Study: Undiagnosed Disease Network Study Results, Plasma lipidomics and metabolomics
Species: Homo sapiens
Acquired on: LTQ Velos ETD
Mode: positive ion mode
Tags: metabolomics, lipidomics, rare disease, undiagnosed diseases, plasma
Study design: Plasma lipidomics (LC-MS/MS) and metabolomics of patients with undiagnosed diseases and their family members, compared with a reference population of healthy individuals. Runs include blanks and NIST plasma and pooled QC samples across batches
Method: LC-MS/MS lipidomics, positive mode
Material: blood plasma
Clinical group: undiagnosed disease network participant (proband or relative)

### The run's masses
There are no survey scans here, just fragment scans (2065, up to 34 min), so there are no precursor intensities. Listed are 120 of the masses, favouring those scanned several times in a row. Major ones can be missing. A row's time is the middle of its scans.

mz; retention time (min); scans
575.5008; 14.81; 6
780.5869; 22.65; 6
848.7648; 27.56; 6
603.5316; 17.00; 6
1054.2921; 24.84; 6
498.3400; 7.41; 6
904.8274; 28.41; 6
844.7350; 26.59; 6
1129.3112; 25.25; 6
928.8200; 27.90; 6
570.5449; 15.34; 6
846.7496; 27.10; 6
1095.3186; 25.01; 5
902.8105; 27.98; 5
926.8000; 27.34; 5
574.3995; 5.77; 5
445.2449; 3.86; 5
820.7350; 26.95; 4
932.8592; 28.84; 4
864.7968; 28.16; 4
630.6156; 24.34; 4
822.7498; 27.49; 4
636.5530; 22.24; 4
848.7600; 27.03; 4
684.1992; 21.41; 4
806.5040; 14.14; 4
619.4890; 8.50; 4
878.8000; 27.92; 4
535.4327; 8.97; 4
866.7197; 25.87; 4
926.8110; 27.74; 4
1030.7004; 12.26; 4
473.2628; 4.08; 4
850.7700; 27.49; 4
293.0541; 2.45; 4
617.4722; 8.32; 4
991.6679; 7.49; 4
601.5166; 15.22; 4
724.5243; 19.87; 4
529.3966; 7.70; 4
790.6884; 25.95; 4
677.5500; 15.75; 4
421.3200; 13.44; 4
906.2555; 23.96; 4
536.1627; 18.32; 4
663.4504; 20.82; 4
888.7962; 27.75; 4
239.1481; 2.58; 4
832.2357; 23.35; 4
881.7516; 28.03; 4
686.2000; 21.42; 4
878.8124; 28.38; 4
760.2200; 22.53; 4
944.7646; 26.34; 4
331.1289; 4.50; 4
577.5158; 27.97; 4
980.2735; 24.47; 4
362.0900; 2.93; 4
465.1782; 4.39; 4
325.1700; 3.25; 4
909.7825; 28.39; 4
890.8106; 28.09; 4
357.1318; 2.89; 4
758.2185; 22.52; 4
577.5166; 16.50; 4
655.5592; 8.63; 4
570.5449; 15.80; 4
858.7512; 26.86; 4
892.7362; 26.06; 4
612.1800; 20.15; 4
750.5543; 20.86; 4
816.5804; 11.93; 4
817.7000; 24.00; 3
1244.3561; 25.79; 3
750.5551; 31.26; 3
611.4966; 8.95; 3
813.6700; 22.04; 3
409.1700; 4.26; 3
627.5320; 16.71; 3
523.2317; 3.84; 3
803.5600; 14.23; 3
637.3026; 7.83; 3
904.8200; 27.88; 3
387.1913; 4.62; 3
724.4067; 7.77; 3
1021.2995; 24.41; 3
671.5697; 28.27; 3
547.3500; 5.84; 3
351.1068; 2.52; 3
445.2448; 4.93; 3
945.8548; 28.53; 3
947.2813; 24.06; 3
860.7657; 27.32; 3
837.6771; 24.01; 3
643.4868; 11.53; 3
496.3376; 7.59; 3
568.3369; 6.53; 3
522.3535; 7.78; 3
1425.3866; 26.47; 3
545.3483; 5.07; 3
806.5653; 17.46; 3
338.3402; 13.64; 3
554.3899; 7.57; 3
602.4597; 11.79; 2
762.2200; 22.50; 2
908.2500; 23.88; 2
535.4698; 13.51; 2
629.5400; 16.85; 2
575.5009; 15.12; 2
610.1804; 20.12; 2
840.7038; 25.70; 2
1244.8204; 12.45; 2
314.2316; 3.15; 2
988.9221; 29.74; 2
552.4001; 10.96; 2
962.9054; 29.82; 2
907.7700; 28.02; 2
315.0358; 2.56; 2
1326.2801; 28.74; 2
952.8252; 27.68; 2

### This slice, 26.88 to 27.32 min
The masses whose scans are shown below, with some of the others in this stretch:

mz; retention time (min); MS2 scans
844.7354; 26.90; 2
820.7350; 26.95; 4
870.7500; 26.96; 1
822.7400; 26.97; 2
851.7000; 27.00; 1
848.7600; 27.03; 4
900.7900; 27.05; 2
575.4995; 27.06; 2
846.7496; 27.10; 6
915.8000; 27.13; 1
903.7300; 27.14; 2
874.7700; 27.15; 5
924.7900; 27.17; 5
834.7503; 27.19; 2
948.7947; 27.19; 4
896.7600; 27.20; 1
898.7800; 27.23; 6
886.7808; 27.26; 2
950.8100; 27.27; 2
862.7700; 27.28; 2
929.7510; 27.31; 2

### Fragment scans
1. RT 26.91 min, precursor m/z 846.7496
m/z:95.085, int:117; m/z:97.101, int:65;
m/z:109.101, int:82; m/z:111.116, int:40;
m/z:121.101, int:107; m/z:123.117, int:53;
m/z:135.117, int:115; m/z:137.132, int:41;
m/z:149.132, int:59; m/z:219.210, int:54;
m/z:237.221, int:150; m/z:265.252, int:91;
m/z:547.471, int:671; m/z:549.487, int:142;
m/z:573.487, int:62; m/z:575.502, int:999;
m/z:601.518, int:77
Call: triacylglycerol; TG 50:3; C53H96O6; [M+NH4]+.
Peak formulas, by exact mass: 601.518: C39H69O4+; 575.502: C37H67O4+; 573.487: C37H65O4+; 549.487: C35H65O4+; 547.471: C35H63O4+; 265.252: C18H33O+; 237.221: C16H29O+; 219.210: C16H27+; 149.132: C11H17+; 137.132: C10H17+; 135.117: C10H15+; 123.117: C9H15+; 121.101: C9H13+; 111.116: C8H15+; 109.101: C8H13+; 97.101: C7H13+; 95.085: C7H11+

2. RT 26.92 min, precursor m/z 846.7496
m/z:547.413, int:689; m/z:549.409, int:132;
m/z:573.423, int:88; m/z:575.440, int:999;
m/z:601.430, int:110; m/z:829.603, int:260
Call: Ion formula probably C53H100NO6+. This scan alone may not settle the call. Some main peaks are unassigned, so the spectrum may be mixed.

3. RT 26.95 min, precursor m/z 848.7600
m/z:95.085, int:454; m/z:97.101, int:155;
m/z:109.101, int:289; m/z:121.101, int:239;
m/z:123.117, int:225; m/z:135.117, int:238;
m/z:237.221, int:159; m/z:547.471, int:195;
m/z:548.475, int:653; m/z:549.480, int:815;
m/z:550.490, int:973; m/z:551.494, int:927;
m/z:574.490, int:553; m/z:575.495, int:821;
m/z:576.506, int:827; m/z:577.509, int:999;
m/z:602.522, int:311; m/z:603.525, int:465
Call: Ion formula probably C53H100NO6+. The selected precursor is its M+2 isotope peak.

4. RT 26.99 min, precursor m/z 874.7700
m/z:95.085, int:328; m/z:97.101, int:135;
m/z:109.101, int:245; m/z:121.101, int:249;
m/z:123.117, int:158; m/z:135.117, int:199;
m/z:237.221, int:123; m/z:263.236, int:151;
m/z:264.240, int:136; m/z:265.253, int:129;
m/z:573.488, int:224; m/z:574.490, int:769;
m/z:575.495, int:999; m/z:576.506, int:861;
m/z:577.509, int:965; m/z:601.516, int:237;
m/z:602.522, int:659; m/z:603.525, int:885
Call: Composition C55H102NO6+; not identified further. The selected precursor is its M+2 isotope peak.

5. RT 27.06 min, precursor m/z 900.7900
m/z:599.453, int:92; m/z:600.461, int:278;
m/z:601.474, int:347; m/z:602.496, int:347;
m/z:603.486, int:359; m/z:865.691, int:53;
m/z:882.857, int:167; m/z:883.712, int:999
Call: Composition C57H104NO6+; not identified further. The selected precursor is its M+2 isotope peak.

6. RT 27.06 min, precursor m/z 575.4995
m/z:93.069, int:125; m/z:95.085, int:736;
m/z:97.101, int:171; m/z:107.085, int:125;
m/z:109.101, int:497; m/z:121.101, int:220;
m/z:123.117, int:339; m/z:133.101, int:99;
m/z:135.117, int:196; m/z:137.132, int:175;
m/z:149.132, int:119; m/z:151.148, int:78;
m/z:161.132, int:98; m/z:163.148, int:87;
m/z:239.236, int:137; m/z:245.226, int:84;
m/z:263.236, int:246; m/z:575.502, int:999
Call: C37H67O4+; most likely C37H68O5 as [M+H-H2O]+. No structure assigned. Likely class: Glycerolipids.
Peak formulas, by exact mass: 575.502: precursor; 263.236: C18H31O+; 245.226: C18H29+; 239.236: C16H31O+; 163.148: C12H19+; 161.132: C12H17+; 151.148: C11H19+; 149.132: C11H17+; 137.132: C10H17+; 135.117: C10H15+; 133.101: C10H13+; 123.117: C9H15+; 121.101: C9H13+; 109.101: C8H13+; 107.085: C8H11+; 97.101: C7H13+; 95.085: C7H11+; 93.069: C7H9+

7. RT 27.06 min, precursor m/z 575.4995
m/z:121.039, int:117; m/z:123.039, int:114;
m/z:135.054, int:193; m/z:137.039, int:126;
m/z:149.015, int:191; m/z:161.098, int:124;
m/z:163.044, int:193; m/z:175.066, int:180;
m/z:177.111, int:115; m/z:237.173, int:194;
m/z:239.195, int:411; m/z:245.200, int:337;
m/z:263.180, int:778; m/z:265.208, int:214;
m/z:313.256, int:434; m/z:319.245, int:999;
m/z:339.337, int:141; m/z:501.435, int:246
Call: Composition C37H67O4+; not identified further. This scan alone may not settle the call. Some main peaks are unassigned, so the spectrum may be mixed.

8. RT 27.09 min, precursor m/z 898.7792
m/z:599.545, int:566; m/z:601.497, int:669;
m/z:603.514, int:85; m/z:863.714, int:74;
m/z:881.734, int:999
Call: Ion formula probably C57H104NO6+. Some main peaks are unassigned, so the spectrum may be mixed.

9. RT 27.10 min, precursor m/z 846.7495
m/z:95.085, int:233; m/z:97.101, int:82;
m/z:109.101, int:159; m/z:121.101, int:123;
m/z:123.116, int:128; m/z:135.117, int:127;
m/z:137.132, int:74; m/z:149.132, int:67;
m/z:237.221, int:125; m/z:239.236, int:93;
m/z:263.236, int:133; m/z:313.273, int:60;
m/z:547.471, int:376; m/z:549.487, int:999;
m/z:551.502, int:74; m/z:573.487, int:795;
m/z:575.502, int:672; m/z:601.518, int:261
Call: triacylglycerol; TG 50:3; C53H96O6; [M+NH4]+.
Peak formulas, by exact mass: 601.518: C39H69O4+; 575.502: C37H67O4+; 573.487: C37H65O4+; 551.502: C35H67O4+; 549.487: C35H65O4+; 547.471: C35H63O4+; 313.273: C19H37O3+; 263.236: C18H31O+; 239.236: C16H31O+; 237.221: C16H29O+; 149.132: C11H17+; 137.132: C10H17+; 135.117: C10H15+; 123.116: C9H15+; 121.101: C9H13+; 109.101: C8H13+; 97.101: C7H13+; 95.085: C7H11+

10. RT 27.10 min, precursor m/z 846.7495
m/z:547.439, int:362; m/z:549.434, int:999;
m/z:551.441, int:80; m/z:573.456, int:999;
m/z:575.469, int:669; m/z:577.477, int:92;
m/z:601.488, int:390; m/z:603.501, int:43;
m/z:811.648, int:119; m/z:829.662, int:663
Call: Composition C53H100NO6+; not identified further. This scan alone may not settle the call. Some main peaks are unassigned, so the spectrum may be mixed.

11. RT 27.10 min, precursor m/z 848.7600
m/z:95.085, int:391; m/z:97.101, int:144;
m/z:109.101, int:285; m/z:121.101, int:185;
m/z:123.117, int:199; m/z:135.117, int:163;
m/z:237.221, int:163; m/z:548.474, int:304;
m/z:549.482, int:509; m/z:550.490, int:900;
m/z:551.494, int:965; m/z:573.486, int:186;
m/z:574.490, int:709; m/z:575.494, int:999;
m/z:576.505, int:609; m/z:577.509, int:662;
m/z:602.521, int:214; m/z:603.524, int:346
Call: Composition C53H100NO6+; not identified further. The selected precursor is its M+2 isotope peak.

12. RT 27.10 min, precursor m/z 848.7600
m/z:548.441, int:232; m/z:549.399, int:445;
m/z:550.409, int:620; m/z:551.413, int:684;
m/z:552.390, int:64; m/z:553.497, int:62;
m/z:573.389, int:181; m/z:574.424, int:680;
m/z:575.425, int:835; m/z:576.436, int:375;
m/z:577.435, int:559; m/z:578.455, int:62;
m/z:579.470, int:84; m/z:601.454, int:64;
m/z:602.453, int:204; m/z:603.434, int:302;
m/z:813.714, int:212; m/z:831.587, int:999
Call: Ion formula probably C53H100NO6+. The selected precursor is its M+2 isotope peak.

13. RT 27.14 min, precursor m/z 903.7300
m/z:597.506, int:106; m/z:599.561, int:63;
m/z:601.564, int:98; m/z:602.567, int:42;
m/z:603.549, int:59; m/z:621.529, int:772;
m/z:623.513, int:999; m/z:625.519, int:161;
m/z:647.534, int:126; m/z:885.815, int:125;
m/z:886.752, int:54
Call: Ion formula probably C57H98NaO6+.

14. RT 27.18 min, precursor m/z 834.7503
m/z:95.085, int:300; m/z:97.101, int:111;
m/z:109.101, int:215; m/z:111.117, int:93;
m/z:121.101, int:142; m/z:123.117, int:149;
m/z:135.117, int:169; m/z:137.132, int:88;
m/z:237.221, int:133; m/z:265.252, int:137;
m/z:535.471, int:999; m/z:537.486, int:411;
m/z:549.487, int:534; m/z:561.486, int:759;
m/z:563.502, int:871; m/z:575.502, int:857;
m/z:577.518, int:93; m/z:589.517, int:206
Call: Level 3: TG 49:2 | C52H96O6 | [M+NH4]+.
Peak formulas, by exact mass: 589.517: C38H69O4+; 577.518: C37H69O4+; 575.502: C37H67O4+; 563.502: C36H67O4+; 561.486: C36H65O4+; 549.487: C35H65O4+; 537.486: C34H65O4+; 535.471: C34H63O4+; 265.252: C18H33O+; 237.221: C16H29O+; 137.132: C10H17+; 135.117: C10H15+; 123.117: C9H15+; 121.101: C9H13+; 111.117: C8H15+; 109.101: C8H13+; 97.101: C7H13+; 95.085: C7H11+

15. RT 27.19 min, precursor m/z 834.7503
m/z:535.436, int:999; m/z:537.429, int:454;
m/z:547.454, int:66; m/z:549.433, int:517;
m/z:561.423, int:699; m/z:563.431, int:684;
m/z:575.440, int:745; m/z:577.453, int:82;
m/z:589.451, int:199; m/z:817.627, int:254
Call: Ion formula probably C52H100NO6+.

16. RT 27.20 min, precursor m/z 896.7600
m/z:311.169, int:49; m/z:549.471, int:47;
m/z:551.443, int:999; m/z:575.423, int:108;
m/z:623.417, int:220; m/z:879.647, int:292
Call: Ion formula probably C55H103NNaO6+. Another ion of the same compound would help confirm this.
Peak formulas, by exact mass: 551.443: C35H60NaO3+

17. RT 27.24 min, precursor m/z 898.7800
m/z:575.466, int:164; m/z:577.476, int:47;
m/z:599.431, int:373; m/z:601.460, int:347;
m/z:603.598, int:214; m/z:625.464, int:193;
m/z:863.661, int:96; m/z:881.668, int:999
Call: Composition C57H104NO6+; not identified further. This scan alone may not settle the call. Some main peaks are unassigned, so the spectrum may be mixed.

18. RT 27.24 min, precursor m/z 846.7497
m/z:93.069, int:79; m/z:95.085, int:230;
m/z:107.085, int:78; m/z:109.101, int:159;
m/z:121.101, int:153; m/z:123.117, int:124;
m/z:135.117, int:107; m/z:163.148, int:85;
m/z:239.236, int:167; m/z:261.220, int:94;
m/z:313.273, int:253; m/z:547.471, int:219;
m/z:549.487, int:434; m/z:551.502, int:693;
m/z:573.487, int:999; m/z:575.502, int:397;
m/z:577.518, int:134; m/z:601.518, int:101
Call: triacylglycerol; TG 50:3; C53H96O6; [M+NH4]+. Sum composition; the individual chains are not resolved.
Peak formulas, by exact mass: 601.518: C39H69O4+; 577.518: C37H69O4+; 575.502: C37H67O4+; 573.487: C37H65O4+; 551.502: C35H67O4+; 549.487: C35H65O4+; 547.471: C35H63O4+; 313.273: C19H37O3+; 261.220: C18H29O+; 239.236: C16H31O+; 163.148: C12H19+; 135.117: C10H15+; 123.117: C9H15+; 121.101: C9H13+; 109.101: C8H13+; 107.085: C8H11+; 95.085: C7H11+; 93.069: C7H9+

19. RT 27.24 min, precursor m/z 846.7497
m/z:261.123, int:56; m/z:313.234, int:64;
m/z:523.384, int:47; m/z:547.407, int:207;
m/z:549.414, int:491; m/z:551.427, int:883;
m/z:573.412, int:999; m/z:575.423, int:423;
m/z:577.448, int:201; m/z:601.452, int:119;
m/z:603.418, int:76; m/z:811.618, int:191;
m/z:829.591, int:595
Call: Composition C53H100NO6+; not identified further. This scan alone may not settle the call. Some main peaks are unassigned, so the spectrum may be mixed.

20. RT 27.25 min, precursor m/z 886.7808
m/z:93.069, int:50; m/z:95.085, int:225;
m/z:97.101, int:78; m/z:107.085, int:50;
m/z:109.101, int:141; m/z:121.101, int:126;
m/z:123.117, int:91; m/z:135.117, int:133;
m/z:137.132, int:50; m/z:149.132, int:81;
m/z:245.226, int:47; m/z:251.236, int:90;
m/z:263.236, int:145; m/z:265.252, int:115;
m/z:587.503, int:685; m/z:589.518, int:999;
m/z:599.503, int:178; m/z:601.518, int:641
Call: triacylglycerol; TG 53:4; C56H100O6; [M+NH4]+.
Peak formulas, by exact mass: 601.518: C39H69O4+; 599.503: C39H67O4+; 589.518: C38H69O4+; 587.503: C38H67O4+; 265.252: C18H33O+; 263.236: C18H31O+; 251.236: C17H31O+; 245.226: C18H29+; 149.132: C11H17+; 137.132: C10H17+; 135.117: C10H15+; 123.117: C9H15+; 121.101: C9H13+; 109.101: C8H13+; 107.085: C8H11+; 97.101: C7H13+; 95.085: C7H11+; 93.069: C7H9+

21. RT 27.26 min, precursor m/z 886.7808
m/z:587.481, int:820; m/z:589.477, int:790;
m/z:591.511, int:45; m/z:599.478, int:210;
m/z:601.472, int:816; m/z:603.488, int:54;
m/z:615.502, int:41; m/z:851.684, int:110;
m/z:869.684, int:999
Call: Ion formula probably C56H104NO6+. Some main peaks are unassigned, so the spectrum may be mixed.

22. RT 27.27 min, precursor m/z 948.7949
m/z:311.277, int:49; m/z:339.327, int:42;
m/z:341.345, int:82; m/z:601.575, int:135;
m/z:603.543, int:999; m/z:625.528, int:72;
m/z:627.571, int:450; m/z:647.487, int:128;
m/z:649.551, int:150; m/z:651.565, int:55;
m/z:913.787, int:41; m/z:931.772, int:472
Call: Composition C61H106NO6+; not identified further. Likely class: Glycerolipids.
Peak formulas, by exact mass: 931.772: C61H103O6+ loss of NH3; 649.551: C44H73O3+; 647.487: C42H65NO4+•; 627.571: C42H75O3+; 601.575: C37H77O5+

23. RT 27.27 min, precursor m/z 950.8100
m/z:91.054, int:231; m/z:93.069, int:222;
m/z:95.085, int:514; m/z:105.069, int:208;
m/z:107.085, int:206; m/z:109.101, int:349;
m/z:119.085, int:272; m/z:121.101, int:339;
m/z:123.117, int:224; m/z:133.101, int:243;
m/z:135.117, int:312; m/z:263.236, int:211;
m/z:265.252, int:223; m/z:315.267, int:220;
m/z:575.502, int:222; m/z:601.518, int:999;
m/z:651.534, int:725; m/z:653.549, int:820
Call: [M+NH4]+ of TG 58:7, C61H104O6 (rule-based lipid annotation). Sum composition; the individual chains are not resolved.
Peak formulas, by exact mass: 653.549: C43H73O4+; 651.534: C43H71O4+; 601.518: C39H69O4+; 575.502: C37H67O4+; 315.267: C22H35O+; 265.252: C18H33O+; 263.236: C18H31O+; 135.117: C10H15+; 133.101: C10H13+; 123.117: C9H15+; 121.101: C9H13+; 119.085: C9H11+; 109.101: C8H13+; 107.085: C8H11+; 105.069: C8H9+; 95.085: C7H11+; 93.069: C7H9+; 91.054: C7H7+

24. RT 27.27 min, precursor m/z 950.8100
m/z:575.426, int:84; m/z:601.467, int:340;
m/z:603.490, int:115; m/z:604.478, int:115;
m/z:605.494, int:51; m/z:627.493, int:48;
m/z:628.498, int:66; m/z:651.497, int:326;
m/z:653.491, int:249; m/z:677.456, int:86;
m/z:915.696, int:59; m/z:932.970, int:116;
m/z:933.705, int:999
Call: Composition C61H108NO6+; not identified further. This scan alone may not settle the call. Some main peaks are unassigned, so the spectrum may be mixed.

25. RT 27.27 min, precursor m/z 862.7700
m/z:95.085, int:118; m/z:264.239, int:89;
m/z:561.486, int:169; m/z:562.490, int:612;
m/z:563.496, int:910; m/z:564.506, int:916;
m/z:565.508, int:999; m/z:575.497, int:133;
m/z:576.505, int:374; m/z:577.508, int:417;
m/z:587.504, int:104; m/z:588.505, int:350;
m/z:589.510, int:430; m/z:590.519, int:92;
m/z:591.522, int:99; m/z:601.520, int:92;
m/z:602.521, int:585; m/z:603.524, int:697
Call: Ion formula probably C54H102NO6+. The selected precursor is its M+2 isotope peak.

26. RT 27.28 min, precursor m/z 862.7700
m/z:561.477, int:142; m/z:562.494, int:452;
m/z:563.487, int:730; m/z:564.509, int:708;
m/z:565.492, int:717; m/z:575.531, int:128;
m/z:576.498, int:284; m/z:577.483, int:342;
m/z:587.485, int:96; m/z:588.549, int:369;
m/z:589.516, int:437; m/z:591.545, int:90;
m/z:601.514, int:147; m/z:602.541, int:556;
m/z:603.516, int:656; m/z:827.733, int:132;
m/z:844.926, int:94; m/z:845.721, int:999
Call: Ion formula probably C54H102NO6+. The selected precursor is its M+2 isotope peak.

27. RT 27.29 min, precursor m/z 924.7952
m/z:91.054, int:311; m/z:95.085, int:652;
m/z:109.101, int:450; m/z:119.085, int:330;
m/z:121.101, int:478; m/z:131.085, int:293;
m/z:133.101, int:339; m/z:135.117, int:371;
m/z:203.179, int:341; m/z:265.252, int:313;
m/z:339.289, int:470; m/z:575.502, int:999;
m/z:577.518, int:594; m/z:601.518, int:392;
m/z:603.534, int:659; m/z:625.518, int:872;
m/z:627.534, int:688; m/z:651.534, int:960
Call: [M+NH4]+ of TG 56:6, C59H102O6 (rule-based lipid annotation).
Peak formulas, by exact mass: 651.534: C43H71O4+; 627.534: C41H71O4+; 625.518: C41H69O4+; 603.534: C39H71O4+; 601.518: C39H69O4+; 577.518: C37H69O4+; 575.502: C37H67O4+; 339.289: C21H39O3+; 265.252: C18H33O+; 203.179: C15H23+; 135.117: C10H15+; 133.101: C10H13+; 131.085: C10H11+; 121.101: C9H13+; 119.085: C9H11+; 109.101: C8H13+; 95.085: C7H11+; 91.054: C7H7+

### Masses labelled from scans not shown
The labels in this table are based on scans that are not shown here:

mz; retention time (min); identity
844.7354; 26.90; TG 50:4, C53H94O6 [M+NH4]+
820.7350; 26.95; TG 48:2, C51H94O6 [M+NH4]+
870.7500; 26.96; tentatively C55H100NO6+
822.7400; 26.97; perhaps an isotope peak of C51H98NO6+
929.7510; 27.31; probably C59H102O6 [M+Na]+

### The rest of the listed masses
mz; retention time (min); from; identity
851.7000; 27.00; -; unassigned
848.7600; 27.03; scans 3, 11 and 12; perhaps an isotope peak of C53H100NO6+
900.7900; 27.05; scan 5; perhaps an isotope peak of C57H104NO6+
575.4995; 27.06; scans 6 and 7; probably C37H68O5 [M+H-H2O]+
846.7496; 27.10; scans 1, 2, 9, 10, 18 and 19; TG 50:3, C53H96O6 [M+NH4]+
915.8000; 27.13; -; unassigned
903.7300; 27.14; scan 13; perhaps an isotope peak of C57H98NaO6+
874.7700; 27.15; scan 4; perhaps an isotope peak of C55H102NO6+
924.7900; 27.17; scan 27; TG 56:6, C59H102O6 [M+NH4]+
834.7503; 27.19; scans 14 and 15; TG 49:2, C52H96O6 [M+NH4]+
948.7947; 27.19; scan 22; C61H106NO6+
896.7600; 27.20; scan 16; tentatively C55H103NNaO6+
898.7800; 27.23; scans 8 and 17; tentatively C57H104NO6+ (the spectrum may be mixed)
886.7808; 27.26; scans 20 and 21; TG 53:4, C56H100O6 [M+NH4]+
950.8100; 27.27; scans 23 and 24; TG 58:7, C61H104O6 [M+NH4]+
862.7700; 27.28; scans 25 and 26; perhaps an isotope peak of C54H102NO6+